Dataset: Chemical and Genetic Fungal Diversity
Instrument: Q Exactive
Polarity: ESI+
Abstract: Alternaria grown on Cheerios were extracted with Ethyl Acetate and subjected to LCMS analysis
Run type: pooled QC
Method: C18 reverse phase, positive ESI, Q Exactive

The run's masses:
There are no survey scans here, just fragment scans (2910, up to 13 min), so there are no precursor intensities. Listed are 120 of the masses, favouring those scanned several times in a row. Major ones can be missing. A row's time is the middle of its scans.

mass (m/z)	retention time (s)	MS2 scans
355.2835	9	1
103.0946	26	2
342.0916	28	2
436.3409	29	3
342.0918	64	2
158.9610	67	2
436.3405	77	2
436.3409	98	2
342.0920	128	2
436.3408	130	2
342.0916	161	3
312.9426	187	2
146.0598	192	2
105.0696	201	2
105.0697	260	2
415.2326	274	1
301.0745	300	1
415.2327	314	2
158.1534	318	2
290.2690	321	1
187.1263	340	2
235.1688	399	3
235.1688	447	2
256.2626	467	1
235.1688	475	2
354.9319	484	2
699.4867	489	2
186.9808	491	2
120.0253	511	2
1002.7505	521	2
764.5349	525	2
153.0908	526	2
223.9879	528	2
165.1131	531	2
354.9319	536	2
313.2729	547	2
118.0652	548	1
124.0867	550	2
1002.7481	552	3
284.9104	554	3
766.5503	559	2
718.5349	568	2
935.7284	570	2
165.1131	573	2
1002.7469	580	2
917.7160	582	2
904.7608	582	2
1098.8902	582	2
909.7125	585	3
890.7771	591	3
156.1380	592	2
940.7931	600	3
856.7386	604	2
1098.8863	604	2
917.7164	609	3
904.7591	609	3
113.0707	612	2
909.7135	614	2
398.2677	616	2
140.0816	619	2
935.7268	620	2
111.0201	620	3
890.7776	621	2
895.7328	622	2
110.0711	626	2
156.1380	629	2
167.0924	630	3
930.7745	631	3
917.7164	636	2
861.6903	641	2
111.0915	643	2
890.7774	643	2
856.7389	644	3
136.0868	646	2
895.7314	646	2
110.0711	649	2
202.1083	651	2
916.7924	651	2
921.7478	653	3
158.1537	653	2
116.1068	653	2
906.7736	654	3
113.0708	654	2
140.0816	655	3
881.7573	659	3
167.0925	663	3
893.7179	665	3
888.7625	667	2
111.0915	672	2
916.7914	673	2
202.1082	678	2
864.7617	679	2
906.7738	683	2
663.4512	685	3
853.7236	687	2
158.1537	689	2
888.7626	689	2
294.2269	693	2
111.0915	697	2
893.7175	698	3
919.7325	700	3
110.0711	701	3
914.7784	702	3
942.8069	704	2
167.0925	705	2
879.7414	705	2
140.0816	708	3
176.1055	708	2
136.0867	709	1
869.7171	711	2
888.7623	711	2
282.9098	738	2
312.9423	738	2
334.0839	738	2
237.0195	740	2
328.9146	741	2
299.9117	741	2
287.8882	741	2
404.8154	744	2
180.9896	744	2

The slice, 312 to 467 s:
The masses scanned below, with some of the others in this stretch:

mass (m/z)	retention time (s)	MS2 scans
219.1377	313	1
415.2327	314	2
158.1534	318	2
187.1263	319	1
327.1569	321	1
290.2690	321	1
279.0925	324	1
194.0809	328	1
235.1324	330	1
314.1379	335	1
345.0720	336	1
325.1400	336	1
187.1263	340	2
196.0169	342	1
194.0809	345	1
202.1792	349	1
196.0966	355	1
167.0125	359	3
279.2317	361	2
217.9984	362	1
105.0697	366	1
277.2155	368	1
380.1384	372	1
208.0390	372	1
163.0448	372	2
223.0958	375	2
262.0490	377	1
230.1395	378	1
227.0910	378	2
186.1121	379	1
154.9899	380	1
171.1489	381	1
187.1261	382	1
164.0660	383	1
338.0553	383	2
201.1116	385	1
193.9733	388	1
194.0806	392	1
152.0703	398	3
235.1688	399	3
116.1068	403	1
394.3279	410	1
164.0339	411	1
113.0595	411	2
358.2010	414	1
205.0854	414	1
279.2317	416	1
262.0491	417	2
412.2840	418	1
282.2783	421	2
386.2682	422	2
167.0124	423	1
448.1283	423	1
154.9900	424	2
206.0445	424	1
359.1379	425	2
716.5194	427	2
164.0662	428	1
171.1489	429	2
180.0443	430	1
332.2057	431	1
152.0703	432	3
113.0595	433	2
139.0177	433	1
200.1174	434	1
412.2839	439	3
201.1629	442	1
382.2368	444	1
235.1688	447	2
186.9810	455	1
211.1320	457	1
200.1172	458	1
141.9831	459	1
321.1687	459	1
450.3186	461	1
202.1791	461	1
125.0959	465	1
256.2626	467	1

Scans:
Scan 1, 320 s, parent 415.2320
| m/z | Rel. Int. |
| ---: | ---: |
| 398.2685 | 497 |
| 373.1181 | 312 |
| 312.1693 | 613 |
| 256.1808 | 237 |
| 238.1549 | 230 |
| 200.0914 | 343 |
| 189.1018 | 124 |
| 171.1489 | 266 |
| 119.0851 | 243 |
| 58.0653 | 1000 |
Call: Tentatively Tentoxin, CC(C)CC1NC(=O)C(C)N(C)C(=O)CNC(=O)C(=Cc2ccccc2)N(C)C1=O or a related isomer (C22H30N4O4, [M+H]+). Class: Carboxylic acids and derivatives.
Peaks:
  58.0653 C3H8N+
  119.0851 C9H11+
  171.1489 C9H19N2O+
  189.1018 C11H13N2O+
  200.0914 C9H14NO4+
  238.1549 C12H20N3O2+
  256.1808 C16H22N3+
  312.1693 C18H22N3O2+

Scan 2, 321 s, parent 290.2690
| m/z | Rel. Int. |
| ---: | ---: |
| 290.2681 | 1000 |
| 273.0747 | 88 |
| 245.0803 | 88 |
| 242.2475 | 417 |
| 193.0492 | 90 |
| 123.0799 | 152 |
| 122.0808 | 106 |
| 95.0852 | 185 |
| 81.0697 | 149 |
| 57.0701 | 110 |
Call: Tentative composition C16H36NO3+.
Possible structures for C16H32O3 [M+NH4]+ (probability):
  16-hydroxypalmitic acid, O=C(O)CCCCCCCCCCCCCCCO: 0.16
  hydroxyhexadecanoate, CCCCCCCCCCCCCCC(O)C(=O)O: 0.03
  something else: 0.81
Peaks:
  57.0701 C4H9+
  81.0697 C6H9+
  95.0852 C7H11+
  122.0808 C4H12NO3+
  123.0799 C8H11O+
  242.2475 C15H32NO+
  290.2681 C16H36NO3+ precursor

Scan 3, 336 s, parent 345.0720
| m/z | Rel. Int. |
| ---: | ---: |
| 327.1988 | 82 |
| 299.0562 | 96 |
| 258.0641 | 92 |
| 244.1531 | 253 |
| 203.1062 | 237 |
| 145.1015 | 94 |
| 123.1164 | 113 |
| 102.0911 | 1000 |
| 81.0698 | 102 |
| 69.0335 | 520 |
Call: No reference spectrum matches. Candidate ion formulas, none certain: C11H18N2NaO7S+, score 0.41. By mass alone: 145.1015 C11H13+, 123.1164 C9H15+, 102.0911 C5H12NO+, 81.0698 C6H9+, 69.0335 C4H5O+.

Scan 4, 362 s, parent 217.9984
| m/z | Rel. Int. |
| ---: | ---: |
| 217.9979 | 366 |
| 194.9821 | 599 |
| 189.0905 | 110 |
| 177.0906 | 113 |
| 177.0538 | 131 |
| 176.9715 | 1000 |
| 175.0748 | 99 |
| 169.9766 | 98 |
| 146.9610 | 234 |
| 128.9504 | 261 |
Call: Reads as iron adduct ion (FeC5H10N2O4+).

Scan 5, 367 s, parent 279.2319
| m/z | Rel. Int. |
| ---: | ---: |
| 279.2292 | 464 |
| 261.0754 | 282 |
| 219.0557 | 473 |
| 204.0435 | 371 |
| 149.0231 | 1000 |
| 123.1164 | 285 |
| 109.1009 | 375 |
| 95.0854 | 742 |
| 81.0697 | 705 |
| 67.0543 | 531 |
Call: Ion formula C18H31O2+; adduct and structure open.
Peaks:
  67.0543 C5H7+
  81.0697 C6H9+
  95.0854 C7H11+
  109.1009 C8H13+
  123.1164 C9H15+
  279.2292 C18H31O2+ precursor

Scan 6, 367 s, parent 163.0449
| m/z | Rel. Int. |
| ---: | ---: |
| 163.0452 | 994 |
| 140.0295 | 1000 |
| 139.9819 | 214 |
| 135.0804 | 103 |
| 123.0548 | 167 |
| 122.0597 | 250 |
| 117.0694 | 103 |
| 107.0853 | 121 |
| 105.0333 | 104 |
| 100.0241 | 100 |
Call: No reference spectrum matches. No formula scored well. By mass alone: 117.0694 C9H9+.

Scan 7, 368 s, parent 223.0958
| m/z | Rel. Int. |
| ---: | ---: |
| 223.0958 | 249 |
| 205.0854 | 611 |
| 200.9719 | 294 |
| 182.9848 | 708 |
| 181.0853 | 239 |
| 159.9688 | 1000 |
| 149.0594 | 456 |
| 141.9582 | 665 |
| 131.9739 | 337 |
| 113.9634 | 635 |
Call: Ion C12H15O4+, likely [M+H]+ of C12H14O4; structure open. Much of the strong signal is not assigned to this ion.

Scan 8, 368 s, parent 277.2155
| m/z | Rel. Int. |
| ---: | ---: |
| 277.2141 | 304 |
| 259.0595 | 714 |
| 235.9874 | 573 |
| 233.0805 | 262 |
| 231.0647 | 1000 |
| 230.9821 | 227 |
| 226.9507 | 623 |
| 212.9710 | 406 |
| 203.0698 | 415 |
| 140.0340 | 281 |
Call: Ion formula C18H29O2+; adduct and structure open. A better scan would help confirm this. Much of the strong signal is not assigned to this ion.

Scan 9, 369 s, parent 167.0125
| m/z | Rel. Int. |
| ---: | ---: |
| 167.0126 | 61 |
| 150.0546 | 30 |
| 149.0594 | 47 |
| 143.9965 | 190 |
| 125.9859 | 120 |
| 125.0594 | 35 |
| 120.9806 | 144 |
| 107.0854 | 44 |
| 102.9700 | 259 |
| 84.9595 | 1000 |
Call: Likely inorganic or metal-containing ion.

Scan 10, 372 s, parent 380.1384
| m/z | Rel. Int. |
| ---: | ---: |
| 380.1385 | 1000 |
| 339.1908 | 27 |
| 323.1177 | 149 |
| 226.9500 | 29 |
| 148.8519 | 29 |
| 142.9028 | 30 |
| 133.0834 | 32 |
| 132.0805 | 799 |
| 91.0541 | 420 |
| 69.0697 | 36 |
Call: [M+H]+ of C24H17N3O2, probably Benzomalvin B, CN1C(=O)c2ccccc2-n2c(nc3ccccc3c2=O)C1=Cc1ccccc1. Class: Pyrimidodiazepines.
Possible structures for C24H17N3O2 [M+H]+ (probability):
  Benzomalvin B, CN1C(=O)c2ccccc2-n2c(nc3ccccc3c2=O)C1=Cc1ccccc1: 0.73
  something else: 0.27
Peaks:
  91.0541 C7H7+ benzyl/tropylium
  132.0805 C9H10N+
  323.1177 C22H15N2O+
  380.1385 C24H18N3O2+ precursor

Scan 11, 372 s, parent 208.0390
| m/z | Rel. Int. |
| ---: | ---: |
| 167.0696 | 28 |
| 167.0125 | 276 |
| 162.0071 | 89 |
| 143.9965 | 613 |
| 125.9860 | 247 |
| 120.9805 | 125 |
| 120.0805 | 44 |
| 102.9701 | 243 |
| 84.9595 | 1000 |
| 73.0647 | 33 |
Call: Reads as calcium adduct ion (CaC7H10N3O2+). A better scan would help confirm this.

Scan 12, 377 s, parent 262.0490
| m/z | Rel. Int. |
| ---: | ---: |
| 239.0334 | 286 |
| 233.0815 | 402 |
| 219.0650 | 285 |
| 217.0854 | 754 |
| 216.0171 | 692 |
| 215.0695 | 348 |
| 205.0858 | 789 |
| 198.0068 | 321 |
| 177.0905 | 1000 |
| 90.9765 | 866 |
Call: Reads as calcium adduct ion (CaC7H15N4O2Cl+).

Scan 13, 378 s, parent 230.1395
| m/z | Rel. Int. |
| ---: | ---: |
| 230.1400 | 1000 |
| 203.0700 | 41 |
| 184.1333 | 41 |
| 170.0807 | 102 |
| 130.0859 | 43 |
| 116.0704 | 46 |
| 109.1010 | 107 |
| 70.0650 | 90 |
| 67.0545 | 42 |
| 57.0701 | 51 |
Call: Tentative composition C12H16N5+. This spectrum alone may not be enough to confirm it.

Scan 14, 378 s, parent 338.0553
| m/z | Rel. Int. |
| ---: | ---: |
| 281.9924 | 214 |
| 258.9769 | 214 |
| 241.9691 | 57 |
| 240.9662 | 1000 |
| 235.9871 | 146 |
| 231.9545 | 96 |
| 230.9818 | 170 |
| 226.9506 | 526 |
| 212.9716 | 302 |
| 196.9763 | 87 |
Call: Likely inorganic or metal-containing ion.

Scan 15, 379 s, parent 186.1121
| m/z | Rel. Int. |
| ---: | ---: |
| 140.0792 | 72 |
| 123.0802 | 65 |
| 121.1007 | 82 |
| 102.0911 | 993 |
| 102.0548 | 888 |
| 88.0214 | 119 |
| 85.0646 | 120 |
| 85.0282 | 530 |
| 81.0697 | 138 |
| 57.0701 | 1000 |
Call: Ion C9H16NO3+, likely [M+H]+ of C9H15NO3; structure open.
Possible structures for C9H15NO3 [M+H]+ (probability):
  CC(=O)CC(=O)NC(=O)CC(C)C (in silico): 0.07
  2-methyl-N-(3-oxobutanoyl)butanamide, CCC(C)C(=O)NC(=O)CC(C)=O: 0.06
  N-(3-oxobutanoyl)pentanamide, CCCCC(=O)NC(=O)CC(C)=O: 0.04
  something else: 0.83
Peaks:
  57.0701 C4H9+
  81.0697 C6H9+
  85.0282 C4H5O2+
  85.0646 C5H9O+
  102.0548 C4H8NO2+
  102.0911 C5H12NO+
  123.0802 C8H11O+

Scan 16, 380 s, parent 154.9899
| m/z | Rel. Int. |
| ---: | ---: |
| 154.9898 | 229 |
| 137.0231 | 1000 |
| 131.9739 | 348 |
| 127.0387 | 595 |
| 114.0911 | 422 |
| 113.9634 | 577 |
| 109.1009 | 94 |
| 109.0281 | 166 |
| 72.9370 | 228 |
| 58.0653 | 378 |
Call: Reads as iron adduct ion (FeC4H7N2O+). A better scan would help confirm this.

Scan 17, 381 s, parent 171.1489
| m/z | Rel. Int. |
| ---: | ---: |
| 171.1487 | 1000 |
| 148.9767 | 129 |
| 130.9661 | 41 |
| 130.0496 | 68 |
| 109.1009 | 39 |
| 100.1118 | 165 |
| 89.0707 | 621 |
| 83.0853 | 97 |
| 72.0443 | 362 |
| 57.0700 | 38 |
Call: Tentatively 3-Cyclohexyl-1,1-dimethylurea, CN(C)C(=O)NC1CCCCC1 (C9H18N2O, [M+H]+).
Possible structures for C9H18N2O [M+H]+ (probability):
  3-Cyclohexyl-1,1-dimethylurea, CN(C)C(=O)NC1CCCCC1: 0.52
  something else: 0.48
Peaks:
  57.0700 C4H9+
  72.0443 C3H6NO+
  83.0853 C6H11+
  89.0707 C3H9N2O+
  100.1118 C6H14N+
  109.1009 C8H13+
  171.1487 C9H19N2O+ precursor

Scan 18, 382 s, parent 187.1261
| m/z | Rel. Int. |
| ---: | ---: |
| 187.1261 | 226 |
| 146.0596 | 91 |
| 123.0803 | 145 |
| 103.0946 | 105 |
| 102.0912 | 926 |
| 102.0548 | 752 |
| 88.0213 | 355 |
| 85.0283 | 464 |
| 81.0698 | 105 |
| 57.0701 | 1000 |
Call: Tentative composition C9H19N2S+. This spectrum alone may not be enough to confirm it. Much of the strong signal is not assigned to this ion.

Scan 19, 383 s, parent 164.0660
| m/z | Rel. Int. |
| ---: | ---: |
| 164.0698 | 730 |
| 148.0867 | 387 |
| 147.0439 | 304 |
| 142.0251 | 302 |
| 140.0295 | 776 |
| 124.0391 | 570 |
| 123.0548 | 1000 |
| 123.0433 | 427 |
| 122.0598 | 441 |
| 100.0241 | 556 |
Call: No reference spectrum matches. No formula scored well.

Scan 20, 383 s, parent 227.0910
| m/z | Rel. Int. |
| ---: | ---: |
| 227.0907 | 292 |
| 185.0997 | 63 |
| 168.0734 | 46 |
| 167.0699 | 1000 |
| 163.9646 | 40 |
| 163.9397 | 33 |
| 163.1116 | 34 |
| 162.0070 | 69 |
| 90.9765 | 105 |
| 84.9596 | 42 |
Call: Ion C11H15O5+, likely [M+H]+ of C11H14O5; structure open. A better scan would help confirm this.
Peaks:
  167.0699 C9H11O3+
  227.0907 C11H15O5+ precursor

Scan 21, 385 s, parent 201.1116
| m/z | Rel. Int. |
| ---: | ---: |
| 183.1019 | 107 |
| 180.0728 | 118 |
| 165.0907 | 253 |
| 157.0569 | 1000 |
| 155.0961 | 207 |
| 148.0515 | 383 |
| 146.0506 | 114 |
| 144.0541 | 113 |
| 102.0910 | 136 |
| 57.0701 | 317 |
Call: Ion C10H17O4+, likely [M+H]+ of C10H16O4; structure open.

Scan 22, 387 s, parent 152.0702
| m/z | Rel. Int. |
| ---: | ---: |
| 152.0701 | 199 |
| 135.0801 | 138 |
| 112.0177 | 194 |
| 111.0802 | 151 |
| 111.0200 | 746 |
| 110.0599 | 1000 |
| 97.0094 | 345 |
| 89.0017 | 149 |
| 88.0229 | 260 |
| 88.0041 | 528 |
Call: Ion C8H10NO2+, likely [M+H]+ of C8H9NO2; structure open. Much of the strong signal is not assigned to this ion.

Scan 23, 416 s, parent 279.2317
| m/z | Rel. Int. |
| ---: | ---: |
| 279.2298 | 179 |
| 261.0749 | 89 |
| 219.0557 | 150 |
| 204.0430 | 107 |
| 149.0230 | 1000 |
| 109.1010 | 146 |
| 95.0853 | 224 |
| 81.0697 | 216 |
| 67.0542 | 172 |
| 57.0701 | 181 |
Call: Ion formula C18H31O2+; adduct and structure open.

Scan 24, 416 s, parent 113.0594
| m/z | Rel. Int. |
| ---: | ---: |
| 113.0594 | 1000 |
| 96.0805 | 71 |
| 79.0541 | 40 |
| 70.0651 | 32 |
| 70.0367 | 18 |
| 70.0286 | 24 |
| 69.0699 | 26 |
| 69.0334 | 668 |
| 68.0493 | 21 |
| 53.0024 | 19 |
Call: Tentatively (Hydroxyethyl)methacrylate, C=C(C)C(=O)OCCO (C6H10O3, [M+H-H2O]+).
Possible structures for C6H10O3 [M+H-H2O]+ (probability):
  (Hydroxyethyl)methacrylate, C=C(C)C(=O)OCCO: 0.67
  something else: 0.33
Peaks:
  69.0334 C4H5O+
  113.0594 C6H9O2+ precursor

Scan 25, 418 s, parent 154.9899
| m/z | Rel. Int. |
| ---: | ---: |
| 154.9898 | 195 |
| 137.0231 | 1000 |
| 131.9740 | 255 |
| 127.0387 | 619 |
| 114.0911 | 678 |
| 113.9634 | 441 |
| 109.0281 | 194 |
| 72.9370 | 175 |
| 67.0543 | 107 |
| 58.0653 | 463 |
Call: Reads as iron adduct ion (FeC4H7N2O+). A better scan would help confirm this.

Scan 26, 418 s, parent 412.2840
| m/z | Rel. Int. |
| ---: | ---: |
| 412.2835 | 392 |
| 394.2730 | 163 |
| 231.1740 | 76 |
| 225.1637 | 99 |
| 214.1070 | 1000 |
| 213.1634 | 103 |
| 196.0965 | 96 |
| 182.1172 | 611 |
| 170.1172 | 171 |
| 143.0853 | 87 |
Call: Ion formula C26H38NO3+; adduct and structure open. Class: Prenol lipids.
Peaks:
  143.0853 C11H11+
  170.1172 C9H16NO2+
  182.1172 C10H16NO2+
  196.0965 C10H14NO3+
  213.1634 C16H21+
  225.1637 C17H21+
  231.1740 C16H23O+
  394.2730 C26H36NO2+
  412.2835 C26H38NO3+ precursor

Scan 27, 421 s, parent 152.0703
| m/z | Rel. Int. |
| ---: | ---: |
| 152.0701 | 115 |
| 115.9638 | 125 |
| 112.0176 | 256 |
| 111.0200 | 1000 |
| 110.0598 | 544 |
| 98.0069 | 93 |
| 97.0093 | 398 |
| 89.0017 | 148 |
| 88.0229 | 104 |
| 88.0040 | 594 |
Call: Tentative composition C8H10NO2+. Much of the strong signal is not assigned to this ion.

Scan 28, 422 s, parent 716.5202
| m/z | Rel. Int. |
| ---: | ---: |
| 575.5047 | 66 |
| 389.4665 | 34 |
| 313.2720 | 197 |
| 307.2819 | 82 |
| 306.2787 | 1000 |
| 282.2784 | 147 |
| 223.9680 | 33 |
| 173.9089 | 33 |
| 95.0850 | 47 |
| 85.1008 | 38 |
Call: Tentatively LNAPE 16:0/N-18:2, CCCCCC=CCC=CCCCCCCCC(=O)NCCOP(=O)(O)OCC(O)COC(=O)CCCCCCCCCCCCCCC or a related isomer (C39H74NO8P, [M+H]+). Class: Glycerophospholipids.
Peaks:
  95.0850 C7H11+
  282.2784 C18H36NO+
  306.2787 C20H36NO+
  313.2720 C19H37O3+
  575.5047 C37H67O4+

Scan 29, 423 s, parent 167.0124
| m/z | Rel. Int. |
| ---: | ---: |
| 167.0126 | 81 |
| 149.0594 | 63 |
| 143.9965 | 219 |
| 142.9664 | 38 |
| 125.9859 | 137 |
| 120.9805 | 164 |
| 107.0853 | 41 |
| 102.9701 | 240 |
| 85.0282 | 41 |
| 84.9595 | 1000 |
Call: Likely inorganic or metal-containing ion.

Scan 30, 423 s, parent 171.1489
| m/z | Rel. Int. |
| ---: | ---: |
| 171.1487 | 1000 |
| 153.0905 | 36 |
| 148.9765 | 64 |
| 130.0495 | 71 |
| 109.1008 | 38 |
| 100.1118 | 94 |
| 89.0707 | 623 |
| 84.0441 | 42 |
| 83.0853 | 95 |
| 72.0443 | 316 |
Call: Tentatively 3-Cyclohexyl-1,1-dimethylurea, CN(C)C(=O)NC1CCCCC1 (C9H18N2O, [M+H]+).
Possible structures for C9H18N2O [M+H]+ (probability):
  3-Cyclohexyl-1,1-dimethylurea, CN(C)C(=O)NC1CCCCC1: 0.62
  something else: 0.38
Peaks:
  72.0443 C3H6NO+
  83.0853 C6H11+
  84.0441 C4H6NO+
  89.0707 C3H9N2O+
  100.1118 C6H14N+
  109.1008 C8H13+
  171.1487 C9H19N2O+ precursor

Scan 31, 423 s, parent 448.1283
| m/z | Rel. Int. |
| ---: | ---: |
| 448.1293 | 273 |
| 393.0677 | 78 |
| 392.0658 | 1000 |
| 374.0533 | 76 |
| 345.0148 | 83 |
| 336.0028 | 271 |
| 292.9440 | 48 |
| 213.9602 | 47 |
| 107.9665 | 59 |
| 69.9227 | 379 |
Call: Tentative composition C14H26NO15+. Possibly formed in the source.
Peaks:
  392.0658 C10H18NO15+
  448.1293 C14H26NO15+ precursor

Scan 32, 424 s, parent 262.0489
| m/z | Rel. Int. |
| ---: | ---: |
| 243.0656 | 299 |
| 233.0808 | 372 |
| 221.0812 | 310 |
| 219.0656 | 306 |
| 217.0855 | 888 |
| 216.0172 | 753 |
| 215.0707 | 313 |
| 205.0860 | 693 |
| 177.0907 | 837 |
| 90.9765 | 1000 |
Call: Reads as calcium adduct ion (CaC7H15N4O2Cl+).

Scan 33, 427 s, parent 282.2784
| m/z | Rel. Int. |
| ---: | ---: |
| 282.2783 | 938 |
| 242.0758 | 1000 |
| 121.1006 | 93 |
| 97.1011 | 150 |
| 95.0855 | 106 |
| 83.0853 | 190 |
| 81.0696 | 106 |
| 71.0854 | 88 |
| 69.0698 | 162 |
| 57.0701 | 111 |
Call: Ion formula C18H36NO+; adduct and structure open.

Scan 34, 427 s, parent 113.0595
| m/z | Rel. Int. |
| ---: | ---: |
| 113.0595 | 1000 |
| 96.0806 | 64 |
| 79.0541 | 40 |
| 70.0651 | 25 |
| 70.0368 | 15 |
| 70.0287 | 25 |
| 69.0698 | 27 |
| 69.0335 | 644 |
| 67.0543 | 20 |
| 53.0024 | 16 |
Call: Tentatively (Hydroxyethyl)methacrylate, C=C(C)C(=O)OCCO (C6H10O3, [M+H-H2O]+).
Possible structures for C6H10O3 [M+H-H2O]+ (probability):
  (Hydroxyethyl)methacrylate, C=C(C)C(=O)OCCO: 0.67
  something else: 0.33
Peaks:
  69.0335 C4H5O+
  69.0698 C5H9+
  113.0595 C6H9O2+ precursor

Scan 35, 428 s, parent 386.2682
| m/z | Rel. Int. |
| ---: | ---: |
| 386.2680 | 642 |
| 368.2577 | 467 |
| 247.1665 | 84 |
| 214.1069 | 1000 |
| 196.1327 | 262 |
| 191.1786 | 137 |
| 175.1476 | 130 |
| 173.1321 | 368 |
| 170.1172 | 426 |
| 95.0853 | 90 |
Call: Ion C24H36NO3+, likely [M+H]+ of C24H35NO3; structure open.
Peaks:
  95.0853 C7H11+
  170.1172 C9H16NO2+
  173.1321 C13H17+
  175.1476 C13H19+
  191.1786 C14H23+
  196.1327 C11H18NO2+
  368.2577 C24H34NO2+
  386.2680 C24H36NO3+ precursor

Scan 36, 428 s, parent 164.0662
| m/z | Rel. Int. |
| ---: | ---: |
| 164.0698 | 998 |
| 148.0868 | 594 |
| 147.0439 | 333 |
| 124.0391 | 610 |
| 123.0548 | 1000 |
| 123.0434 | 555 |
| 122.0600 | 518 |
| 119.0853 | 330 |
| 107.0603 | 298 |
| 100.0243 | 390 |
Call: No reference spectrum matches. No formula scored well. By mass alone: 119.0853 C9H11+.

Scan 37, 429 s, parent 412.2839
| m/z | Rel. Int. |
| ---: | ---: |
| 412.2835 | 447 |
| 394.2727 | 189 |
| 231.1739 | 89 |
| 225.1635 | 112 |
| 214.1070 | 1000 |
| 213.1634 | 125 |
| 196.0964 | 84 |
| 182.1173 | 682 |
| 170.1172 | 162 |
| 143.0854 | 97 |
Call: Ion formula C26H38NO3+; adduct and structure open. Class: Prenol lipids.
Peaks:
  143.0854 C11H11+
  170.1172 C9H16NO2+
  182.1173 C10H16NO2+
  196.0964 C10H14NO3+
  213.1634 C16H21+
  225.1635 C17H21+
  231.1739 C16H23O+
  394.2727 C26H36NO2+
  412.2835 C26H38NO3+ precursor

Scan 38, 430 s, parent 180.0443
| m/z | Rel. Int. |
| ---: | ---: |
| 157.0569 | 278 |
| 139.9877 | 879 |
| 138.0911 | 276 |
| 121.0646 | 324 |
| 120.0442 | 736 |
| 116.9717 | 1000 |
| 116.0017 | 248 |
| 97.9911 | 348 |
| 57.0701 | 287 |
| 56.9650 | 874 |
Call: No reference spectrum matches. No formula scored well. By mass alone: 57.0701 C4H9+.

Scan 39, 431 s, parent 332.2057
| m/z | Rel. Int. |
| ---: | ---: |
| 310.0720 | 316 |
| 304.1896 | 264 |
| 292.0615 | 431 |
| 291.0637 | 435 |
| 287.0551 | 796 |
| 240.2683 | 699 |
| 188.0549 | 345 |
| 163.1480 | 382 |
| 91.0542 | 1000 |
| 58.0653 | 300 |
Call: Tentative composition C16H30NO6+. A better scan would help confirm this.

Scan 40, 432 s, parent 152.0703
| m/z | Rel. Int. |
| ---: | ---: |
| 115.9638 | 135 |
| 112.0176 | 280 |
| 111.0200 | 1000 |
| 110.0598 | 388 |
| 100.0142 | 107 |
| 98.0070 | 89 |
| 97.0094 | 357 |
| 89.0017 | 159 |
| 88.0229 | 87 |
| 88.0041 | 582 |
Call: Tentative composition C8H10NO2+. Much of the strong signal is not assigned to this ion.

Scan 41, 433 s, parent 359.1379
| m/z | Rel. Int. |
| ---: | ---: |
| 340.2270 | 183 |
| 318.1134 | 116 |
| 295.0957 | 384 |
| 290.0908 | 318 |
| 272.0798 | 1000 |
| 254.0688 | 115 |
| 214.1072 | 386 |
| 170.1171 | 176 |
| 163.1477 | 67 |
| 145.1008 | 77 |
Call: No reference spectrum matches. No formula scored well. By mass alone: 170.1171 C9H16NO2+, 163.1477 C12H19+, 145.1008 C11H13+.

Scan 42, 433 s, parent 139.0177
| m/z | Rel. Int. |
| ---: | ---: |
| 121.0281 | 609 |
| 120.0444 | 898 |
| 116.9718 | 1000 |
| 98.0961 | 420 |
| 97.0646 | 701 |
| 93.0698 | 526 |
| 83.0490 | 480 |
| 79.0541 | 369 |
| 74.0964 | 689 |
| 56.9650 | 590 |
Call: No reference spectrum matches. No formula scored well.

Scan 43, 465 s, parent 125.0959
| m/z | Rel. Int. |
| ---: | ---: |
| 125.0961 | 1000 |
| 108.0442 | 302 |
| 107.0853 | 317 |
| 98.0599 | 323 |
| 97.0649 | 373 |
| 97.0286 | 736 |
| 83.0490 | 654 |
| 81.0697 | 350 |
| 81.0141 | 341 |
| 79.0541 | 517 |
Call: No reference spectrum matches. No formula scored well. Mass differences fit H2O to 107.0853, C2H4 to 97.0649, C3H6 to 83.0490, C2H6O to 79.0541. By mass alone: 107.0853 C8H11+, 97.0649 C6H9O+, 83.0490 C5H7O+, 81.0697 C6H9+, 79.0541 C6H7+.

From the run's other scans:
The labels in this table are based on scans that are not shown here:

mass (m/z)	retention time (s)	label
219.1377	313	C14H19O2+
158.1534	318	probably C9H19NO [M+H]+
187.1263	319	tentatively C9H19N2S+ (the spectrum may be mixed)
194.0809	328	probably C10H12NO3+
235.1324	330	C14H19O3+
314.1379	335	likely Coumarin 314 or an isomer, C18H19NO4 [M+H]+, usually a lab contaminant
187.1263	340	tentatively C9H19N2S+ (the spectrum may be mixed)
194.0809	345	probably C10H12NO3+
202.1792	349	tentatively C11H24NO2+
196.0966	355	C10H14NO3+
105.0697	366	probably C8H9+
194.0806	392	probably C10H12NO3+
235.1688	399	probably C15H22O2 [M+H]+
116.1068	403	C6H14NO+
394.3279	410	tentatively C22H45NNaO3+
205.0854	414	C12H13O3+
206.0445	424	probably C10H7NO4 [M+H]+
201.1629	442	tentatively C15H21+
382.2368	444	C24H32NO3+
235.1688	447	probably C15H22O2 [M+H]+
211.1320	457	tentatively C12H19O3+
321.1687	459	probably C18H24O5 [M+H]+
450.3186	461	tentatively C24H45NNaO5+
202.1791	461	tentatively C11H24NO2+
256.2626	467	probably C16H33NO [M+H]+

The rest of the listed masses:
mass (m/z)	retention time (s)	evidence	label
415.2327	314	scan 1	tentatively Tentoxin or an isomer, C22H30N4O4 [M+H]+
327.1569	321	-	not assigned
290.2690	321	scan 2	tentatively C16H36NO3+
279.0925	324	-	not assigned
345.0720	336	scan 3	not assigned
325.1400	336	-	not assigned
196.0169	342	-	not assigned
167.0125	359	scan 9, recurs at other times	probably an inorganic or metal-containing ion (perhaps background, or a peak's tail)
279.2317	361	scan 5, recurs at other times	C18H31O2+ (perhaps background, or a peak's tail)
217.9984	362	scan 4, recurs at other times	probably an iron adduct ion (perhaps background, or a peak's tail)
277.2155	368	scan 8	probably C18H29O2+ (the spectrum may be mixed)
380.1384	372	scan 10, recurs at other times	likely Benzomalvin B, C24H17N3O2 [M+H]+ (perhaps background, or a peak's tail)
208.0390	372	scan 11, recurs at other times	probably a calcium adduct ion (perhaps background, or a peak's tail)
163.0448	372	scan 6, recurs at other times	not assigned (perhaps background, or a peak's tail)
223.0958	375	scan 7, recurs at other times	probably C12H14O4 [M+H]+ (the spectrum may be mixed) (perhaps background, or a peak's tail)
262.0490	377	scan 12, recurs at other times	probably a calcium adduct ion (perhaps background, or a peak's tail)
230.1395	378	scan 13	tentatively C12H16N5+
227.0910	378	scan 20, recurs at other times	probably C11H14O5 [M+H]+ (perhaps background, or a peak's tail)
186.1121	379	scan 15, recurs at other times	probably C9H15NO3 [M+H]+ (perhaps background, or a peak's tail)
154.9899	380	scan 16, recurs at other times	probably an iron adduct ion (perhaps background, or a peak's tail)
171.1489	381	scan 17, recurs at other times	tentatively 3-Cyclohexyl-1,1-dimethylurea, C9H18N2O [M+H]+ (perhaps background, or a peak's tail)
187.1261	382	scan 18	tentatively C9H19N2S+ (the spectrum may be mixed)
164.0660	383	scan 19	not assigned
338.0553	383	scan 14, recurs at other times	probably an inorganic or metal-containing ion (perhaps background, or a peak's tail)
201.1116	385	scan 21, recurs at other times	probably C10H16O4 [M+H]+ (perhaps background, or a peak's tail)
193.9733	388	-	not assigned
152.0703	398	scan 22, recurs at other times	probably C8H9NO2 [M+H]+ (the spectrum may be mixed) (perhaps background, or a peak's tail)
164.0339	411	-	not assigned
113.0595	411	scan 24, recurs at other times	tentatively (Hydroxyethyl)methacrylate, C6H10O3 [M+H-H2O]+, usually a lab contaminant (perhaps background, or a peak's tail)
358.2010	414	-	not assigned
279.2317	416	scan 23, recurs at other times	probably C18H31O2+ (perhaps background, or a peak's tail)
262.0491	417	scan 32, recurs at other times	probably a calcium adduct ion (perhaps background, or a peak's tail)
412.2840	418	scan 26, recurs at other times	C26H38NO3+ (perhaps background, or a peak's tail)
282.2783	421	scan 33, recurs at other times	probably C18H36NO+ (perhaps background, or a peak's tail)
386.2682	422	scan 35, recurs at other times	probably C24H35NO3 [M+H]+ (perhaps background, or a peak's tail)
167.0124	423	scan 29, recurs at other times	probably an inorganic or metal-containing ion (perhaps background, or a peak's tail)
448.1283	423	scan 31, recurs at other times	tentatively C14H26NO15+ (perhaps background, or a peak's tail)
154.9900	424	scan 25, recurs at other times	probably an iron adduct ion (perhaps background, or a peak's tail)
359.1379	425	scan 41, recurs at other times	not assigned (perhaps background, or a peak's tail)
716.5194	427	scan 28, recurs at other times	tentatively LNAPE 16:0/N-18:2 or an isomer, C39H74NO8P [M+H]+ (perhaps background, or a peak's tail)
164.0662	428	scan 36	not assigned
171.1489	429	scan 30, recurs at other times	tentatively 3-Cyclohexyl-1,1-dimethylurea, C9H18N2O [M+H]+ (perhaps background, or a peak's tail)
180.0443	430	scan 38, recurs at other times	not assigned (perhaps background, or a peak's tail)
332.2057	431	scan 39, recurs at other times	tentatively C16H30NO6+ (perhaps background, or a peak's tail)
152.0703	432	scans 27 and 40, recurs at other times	tentatively C8H10NO2+ (the spectrum may be mixed) (perhaps background, or a peak's tail)
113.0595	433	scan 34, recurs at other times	tentatively (Hydroxyethyl)methacrylate, C6H10O3 [M+H-H2O]+, usually a lab contaminant (perhaps background, or a peak's tail)
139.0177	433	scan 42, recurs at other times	not assigned (perhaps background, or a peak's tail)
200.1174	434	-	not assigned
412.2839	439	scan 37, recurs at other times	C26H38NO3+ (perhaps background, or a peak's tail)
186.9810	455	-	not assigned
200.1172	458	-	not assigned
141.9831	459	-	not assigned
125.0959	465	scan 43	not assigned